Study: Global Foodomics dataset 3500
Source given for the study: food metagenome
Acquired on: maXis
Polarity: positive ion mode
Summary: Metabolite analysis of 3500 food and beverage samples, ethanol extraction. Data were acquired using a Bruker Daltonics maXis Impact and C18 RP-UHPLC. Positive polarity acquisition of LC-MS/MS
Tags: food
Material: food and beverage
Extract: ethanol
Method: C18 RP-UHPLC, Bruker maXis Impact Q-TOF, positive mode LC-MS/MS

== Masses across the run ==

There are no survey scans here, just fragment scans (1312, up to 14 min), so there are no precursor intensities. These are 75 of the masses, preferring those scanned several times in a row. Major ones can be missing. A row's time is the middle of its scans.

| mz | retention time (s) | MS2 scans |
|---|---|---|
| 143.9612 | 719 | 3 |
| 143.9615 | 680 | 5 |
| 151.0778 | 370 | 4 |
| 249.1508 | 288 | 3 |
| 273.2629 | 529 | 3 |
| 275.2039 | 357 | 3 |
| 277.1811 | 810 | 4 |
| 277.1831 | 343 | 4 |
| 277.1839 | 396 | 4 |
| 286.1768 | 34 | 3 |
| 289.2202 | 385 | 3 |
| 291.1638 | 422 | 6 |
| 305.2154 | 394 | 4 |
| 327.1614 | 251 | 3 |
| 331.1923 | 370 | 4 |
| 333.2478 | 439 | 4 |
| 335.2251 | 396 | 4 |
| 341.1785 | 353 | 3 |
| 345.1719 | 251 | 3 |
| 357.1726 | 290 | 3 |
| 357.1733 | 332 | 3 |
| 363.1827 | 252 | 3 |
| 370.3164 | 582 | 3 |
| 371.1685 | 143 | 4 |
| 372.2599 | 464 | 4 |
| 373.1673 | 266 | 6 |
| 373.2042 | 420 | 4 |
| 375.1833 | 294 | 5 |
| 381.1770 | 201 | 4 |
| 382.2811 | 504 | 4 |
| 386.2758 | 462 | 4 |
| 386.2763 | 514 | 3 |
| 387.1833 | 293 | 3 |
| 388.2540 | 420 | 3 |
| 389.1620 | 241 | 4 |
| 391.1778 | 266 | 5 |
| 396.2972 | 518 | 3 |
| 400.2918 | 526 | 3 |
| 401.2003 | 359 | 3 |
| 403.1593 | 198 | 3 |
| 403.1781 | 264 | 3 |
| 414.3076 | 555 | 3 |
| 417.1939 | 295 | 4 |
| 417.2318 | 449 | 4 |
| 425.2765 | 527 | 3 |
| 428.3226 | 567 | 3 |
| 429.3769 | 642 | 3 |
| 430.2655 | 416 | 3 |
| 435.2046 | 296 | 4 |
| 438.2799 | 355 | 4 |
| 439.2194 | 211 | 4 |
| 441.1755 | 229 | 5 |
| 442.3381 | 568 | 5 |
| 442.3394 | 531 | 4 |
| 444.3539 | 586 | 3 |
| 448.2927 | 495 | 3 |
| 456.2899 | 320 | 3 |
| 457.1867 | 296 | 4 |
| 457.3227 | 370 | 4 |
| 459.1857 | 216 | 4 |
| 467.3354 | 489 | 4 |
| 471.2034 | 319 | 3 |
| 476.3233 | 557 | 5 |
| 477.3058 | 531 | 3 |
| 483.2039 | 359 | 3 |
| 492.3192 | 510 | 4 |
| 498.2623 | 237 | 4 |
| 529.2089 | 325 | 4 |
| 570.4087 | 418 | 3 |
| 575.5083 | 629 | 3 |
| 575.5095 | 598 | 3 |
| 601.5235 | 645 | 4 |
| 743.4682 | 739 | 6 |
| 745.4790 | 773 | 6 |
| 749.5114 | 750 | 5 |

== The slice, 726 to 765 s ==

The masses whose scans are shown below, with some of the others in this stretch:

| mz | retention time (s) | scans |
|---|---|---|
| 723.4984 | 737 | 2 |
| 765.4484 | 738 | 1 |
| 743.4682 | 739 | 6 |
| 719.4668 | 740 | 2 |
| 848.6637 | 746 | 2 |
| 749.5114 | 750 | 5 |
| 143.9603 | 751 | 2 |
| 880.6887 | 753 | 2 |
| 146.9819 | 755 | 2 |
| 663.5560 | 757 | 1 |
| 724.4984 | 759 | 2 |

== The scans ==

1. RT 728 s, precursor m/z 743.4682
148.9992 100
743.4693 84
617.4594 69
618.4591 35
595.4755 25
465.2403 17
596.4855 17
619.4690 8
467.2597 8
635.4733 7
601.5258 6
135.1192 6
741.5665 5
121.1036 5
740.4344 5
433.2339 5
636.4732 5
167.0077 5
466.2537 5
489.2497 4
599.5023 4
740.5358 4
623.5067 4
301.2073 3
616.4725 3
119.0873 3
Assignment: [M+Na]+ of C41H69O8P; a weak lead is CCC=CCC=CCC=CCCCCCCCC(=O)OCC(COP(=O)(O)OCC)OC(=O)CCCCCCCC=CCC=CCC=CCC or something close to it. Likely class: Glycerophospholipids.
Assigned peaks:
743.4693: precursor
601.5258: C39H69O4+
465.2403: C23H39NaO6P+
433.2339: C19H39NaO7P+
148.9992: C2H7NaO4P+

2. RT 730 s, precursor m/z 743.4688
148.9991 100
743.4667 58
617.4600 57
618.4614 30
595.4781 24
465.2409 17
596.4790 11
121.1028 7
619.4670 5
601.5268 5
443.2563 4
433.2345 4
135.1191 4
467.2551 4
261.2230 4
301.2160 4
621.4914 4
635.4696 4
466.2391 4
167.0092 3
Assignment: [M+Na]+ of C41H69O8P; a weak lead is CCC=CCC=CCC=CCCCCCCCC(=O)OCC(COP(=O)(O)OCC)OC(=O)CCCCCCCC=CCC=CCC=CCC or something close to it. Likely class: Glycerophospholipids.
Assigned peaks:
743.4667: precursor
601.5268: C39H69O4+
595.4781: C39H63O4+
467.2551: C23H41NaO6P+
443.2563: C21H41NaO6P+
433.2345: C19H39NaO7P+
261.2230: C18H29O+
148.9991: C2H7NaO4P+
121.1028: C9H13+

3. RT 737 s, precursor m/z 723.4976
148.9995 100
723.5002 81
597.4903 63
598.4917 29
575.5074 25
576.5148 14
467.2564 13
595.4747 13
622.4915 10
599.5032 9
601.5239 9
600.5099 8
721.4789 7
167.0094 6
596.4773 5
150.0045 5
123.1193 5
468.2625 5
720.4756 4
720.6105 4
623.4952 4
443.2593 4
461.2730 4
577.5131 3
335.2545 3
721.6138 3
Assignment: [M+Na]+ of C39H73O8P; a weak lead is CCCCCC=CCC=CCCCCCCCC(=O)OCC(COP(=O)(O)OCC)OC(=O)CCCCCCCCCCCCCCC or something close to it. Likely class: Glycerophospholipids.
Assigned peaks:
723.5002: precursor
601.5239: C37H70NaO4+
599.5032: C37H68NaO4+
467.2564: C23H41NaO6P+
167.0094: C2H9NaO5P+
148.9995: C2H7NaO4P+

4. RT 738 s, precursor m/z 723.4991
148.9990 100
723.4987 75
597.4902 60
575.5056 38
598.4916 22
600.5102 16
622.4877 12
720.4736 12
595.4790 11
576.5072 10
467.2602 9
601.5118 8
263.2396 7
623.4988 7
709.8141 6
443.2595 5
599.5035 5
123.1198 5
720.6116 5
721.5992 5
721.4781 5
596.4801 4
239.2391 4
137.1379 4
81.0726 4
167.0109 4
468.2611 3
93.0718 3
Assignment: [M+Na]+ of C39H73O8P; a weak lead is CCCCCC=CCC=CCCCCCCCC(=O)OCC(COP(=O)(O)OCC)OC(=O)CCCCCCCCCCCCCCC or something close to it. Likely class: Glycerophospholipids.
Assigned peaks:
723.4987: precursor
599.5035: C37H68NaO4+
443.2595: C23H40O6P+
263.2396: C18H31O+
148.9990: C2H7NaO4P+

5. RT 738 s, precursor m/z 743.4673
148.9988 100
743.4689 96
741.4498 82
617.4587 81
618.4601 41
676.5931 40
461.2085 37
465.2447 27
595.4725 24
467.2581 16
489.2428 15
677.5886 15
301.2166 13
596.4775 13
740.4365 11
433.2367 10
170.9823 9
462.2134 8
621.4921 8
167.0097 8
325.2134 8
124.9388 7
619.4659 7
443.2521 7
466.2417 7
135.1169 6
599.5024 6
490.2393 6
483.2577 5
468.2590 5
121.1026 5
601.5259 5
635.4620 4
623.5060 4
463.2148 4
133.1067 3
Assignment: Ion formula probably C41H69NaO8P+. This scan alone may not settle the call.
Assigned peaks:
743.4689: precursor
635.4620: C39H65NaO3P+
623.5060: C39H68NaO4+
621.4921: C39H66NaO4+
601.5259: C39H69O4+
595.4725: C37H64NaO4+
465.2447: C25H38O6P+
461.2085: C23H35NaO6P+
301.2166: C18H30NaO2+
170.9823: C4H5NaO4P+
167.0097: C2H9NaO5P+
148.9988: C2H7NaO4P+
135.1169: C10H15+
121.1026: C9H13+

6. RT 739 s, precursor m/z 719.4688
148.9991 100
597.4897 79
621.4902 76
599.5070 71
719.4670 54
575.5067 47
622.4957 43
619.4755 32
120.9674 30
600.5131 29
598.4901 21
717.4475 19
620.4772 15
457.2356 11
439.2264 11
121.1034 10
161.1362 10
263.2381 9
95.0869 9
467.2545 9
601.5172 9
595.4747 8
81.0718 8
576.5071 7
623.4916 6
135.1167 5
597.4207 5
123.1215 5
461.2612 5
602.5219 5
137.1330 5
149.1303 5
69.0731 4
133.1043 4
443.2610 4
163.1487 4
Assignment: Likely formula C39H69O8P ([M+Na]+, ion C39H69NaO8P+). Likely class: Glycerophospholipids.
Assigned peaks:
719.4670: precursor
622.4957: C39H67NaO4+•
621.4902: C39H66NaO4+ (H3PO4 lost)
599.5070: C37H68NaO4+
597.4897: C37H66NaO4+
595.4747: C37H64NaO4+
467.2545: C23H41NaO6P+
457.2356: C21H39NaO7P+
443.2610: C23H40O6P+
163.1487: C12H19+
148.9991: C2H7NaO4P+
137.1330: C10H17+
95.0869: C7H11+

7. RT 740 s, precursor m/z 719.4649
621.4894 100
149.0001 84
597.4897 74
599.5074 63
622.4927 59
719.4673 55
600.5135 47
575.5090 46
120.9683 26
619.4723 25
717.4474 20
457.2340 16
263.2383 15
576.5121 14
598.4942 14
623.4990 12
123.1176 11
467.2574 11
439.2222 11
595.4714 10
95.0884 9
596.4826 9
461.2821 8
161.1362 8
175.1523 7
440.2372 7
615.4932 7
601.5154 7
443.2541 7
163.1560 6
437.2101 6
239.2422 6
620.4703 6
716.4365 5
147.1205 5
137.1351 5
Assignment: Likely formula C39H69O8P ([M+Na]+, ion C39H69NaO8P+).
Assigned peaks:
719.4673: precursor
621.4894: C39H66NaO4+ (H3PO4 lost)
599.5074: C37H68NaO4+
597.4897: C37H66NaO4+
595.4714: C37H64NaO4+
461.2821: C25H43NaO4P+
457.2340: C21H39NaO7P+
443.2541: C21H41NaO6P+
263.2383: C18H31O+
123.1176: C9H15+

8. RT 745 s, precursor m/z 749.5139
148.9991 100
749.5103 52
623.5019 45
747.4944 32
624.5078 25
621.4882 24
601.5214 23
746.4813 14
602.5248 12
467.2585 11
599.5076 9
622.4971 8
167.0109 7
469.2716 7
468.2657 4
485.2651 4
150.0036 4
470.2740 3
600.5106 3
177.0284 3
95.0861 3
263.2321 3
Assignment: Likely formula C41H75O8P ([M+Na]+, ion C41H75NaO8P+).
Assigned peaks:
749.5103: precursor
485.2651: C23H43NaO7P+
469.2716: C23H43NaO6P+
148.9991: C2H7NaO4P+

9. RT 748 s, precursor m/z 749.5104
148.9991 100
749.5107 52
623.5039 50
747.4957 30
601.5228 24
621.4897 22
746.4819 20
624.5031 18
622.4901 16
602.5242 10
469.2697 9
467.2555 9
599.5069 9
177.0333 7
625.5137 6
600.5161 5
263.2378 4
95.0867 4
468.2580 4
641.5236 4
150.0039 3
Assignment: [M+Na]+ of C41H75O8P; a weak lead is CCCCCC=CCC=CCCCCCCCC(=O)OC(COC(=O)CCCCCCCC=CCCCCCCCC)COP(=O)(O)OCC or something close to it. Likely class: Glycerophospholipids.
Assigned peaks:
749.5107: precursor
469.2697: C23H43NaO6P+
467.2555: C23H41NaO6P+
148.9991: C2H7NaO4P+

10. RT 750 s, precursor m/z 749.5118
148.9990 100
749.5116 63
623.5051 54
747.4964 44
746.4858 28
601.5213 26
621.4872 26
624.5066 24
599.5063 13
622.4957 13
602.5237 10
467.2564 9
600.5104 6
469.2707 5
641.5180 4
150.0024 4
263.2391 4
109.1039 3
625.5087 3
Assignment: [M+Na]+ of C41H75O8P; a weak lead is CCCCCC=CCC=CCCCCCCCC(=O)OC(COC(=O)CCCCCCCC=CCCCCCCCC)COP(=O)(O)OCC or something close to it. Likely class: Glycerophospholipids.
Assigned peaks:
749.5116: precursor
469.2707: C23H43NaO6P+
148.9990: C2H7NaO4P+

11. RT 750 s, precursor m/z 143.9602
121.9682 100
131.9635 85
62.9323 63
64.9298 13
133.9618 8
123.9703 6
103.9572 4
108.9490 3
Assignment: Reads as inorganic or metal-containing ion.

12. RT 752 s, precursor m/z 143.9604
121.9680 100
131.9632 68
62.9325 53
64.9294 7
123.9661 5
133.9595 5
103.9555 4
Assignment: Reads as inorganic or metal-containing ion.

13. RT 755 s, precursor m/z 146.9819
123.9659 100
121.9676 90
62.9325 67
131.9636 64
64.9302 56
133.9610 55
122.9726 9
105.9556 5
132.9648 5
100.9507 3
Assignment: Reads as inorganic or metal-containing ion.

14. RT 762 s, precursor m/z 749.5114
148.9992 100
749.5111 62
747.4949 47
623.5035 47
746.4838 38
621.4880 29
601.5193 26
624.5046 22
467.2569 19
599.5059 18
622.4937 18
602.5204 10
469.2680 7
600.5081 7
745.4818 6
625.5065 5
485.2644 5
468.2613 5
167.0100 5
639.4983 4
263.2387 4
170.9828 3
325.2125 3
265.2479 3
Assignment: [M+Na]+ of C41H75O8P; a weak lead is CCCCCC=CCC=CCCCCCCCC(=O)OC(COC(=O)CCCCCCCC=CCCCCCCCC)COP(=O)(O)OCC or something close to it. Likely class: Glycerophospholipids.
Assigned peaks:
749.5111: precursor
601.5193: C37H70NaO4+
167.0100: C2H9NaO5P+
148.9992: C2H7NaO4P+

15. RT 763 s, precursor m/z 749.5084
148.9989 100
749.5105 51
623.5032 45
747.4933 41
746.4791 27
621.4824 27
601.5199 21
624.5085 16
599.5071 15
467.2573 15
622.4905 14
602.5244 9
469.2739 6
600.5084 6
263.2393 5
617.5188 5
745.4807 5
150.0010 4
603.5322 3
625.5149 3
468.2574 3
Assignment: [M+Na]+ of C41H75O8P; a weak lead is CCCCCC=CCC=CCCCCCCCC(=O)OC(COC(=O)CCCCCCCC=CCCCCCCCC)COP(=O)(O)OCC or something close to it. Likely class: Glycerophospholipids.
Assigned peaks:
749.5105: precursor
601.5199: C37H70NaO4+
263.2393: C18H31O+
148.9989: C2H7NaO4P+

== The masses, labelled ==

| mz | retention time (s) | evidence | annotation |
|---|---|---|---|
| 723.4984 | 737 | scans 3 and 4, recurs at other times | tentatively CCCCCC=CCC=CCCCCCCCC(=O)OCC(COP(=O)(O)OCC)OC(=O)CCCCCCCCCCCCCCC or an isomer, C39H73O8P [M+Na]+ (perhaps background, or a peak's tail) |
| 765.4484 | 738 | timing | probably [M+2Na-H]+ of the molecule that gives 743.4682 (C41H69O8P) |
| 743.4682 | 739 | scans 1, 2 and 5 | tentatively CCC=CCC=CCC=CCCCCCCCC(=O)OCC(COP(=O)(O)OCC)OC(=O)CCCCCCCC=CCC=CCC=CCC or an isomer, C41H69O8P [M+Na]+ |
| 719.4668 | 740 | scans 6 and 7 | probably C39H69O8P [M+Na]+ |
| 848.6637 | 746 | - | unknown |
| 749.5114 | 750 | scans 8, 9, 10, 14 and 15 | tentatively CCCCCC=CCC=CCCCCCCCC(=O)OC(COC(=O)CCCCCCCC=CCCCCCCCC)COP(=O)(O)OCC or an isomer, C41H75O8P [M+Na]+ |
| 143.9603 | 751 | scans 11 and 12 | probably an inorganic or metal-containing ion |
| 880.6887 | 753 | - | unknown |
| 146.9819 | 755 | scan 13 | probably an inorganic or metal-containing ion |
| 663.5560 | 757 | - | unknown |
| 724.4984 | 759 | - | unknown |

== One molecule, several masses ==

- At 739 s, 2 masses probably come from one molecule, tentatively CCC=CCC=CCC=CCCCCCCCC(=O)OCC(COP(=O)(O)OCC)OC(=O)CCCCCCCC=CCC=CCC=CCC or an isomer (C41H69O8P): 743.4682 [M+Na]+ and 765.4484 [M+2Na-H]+.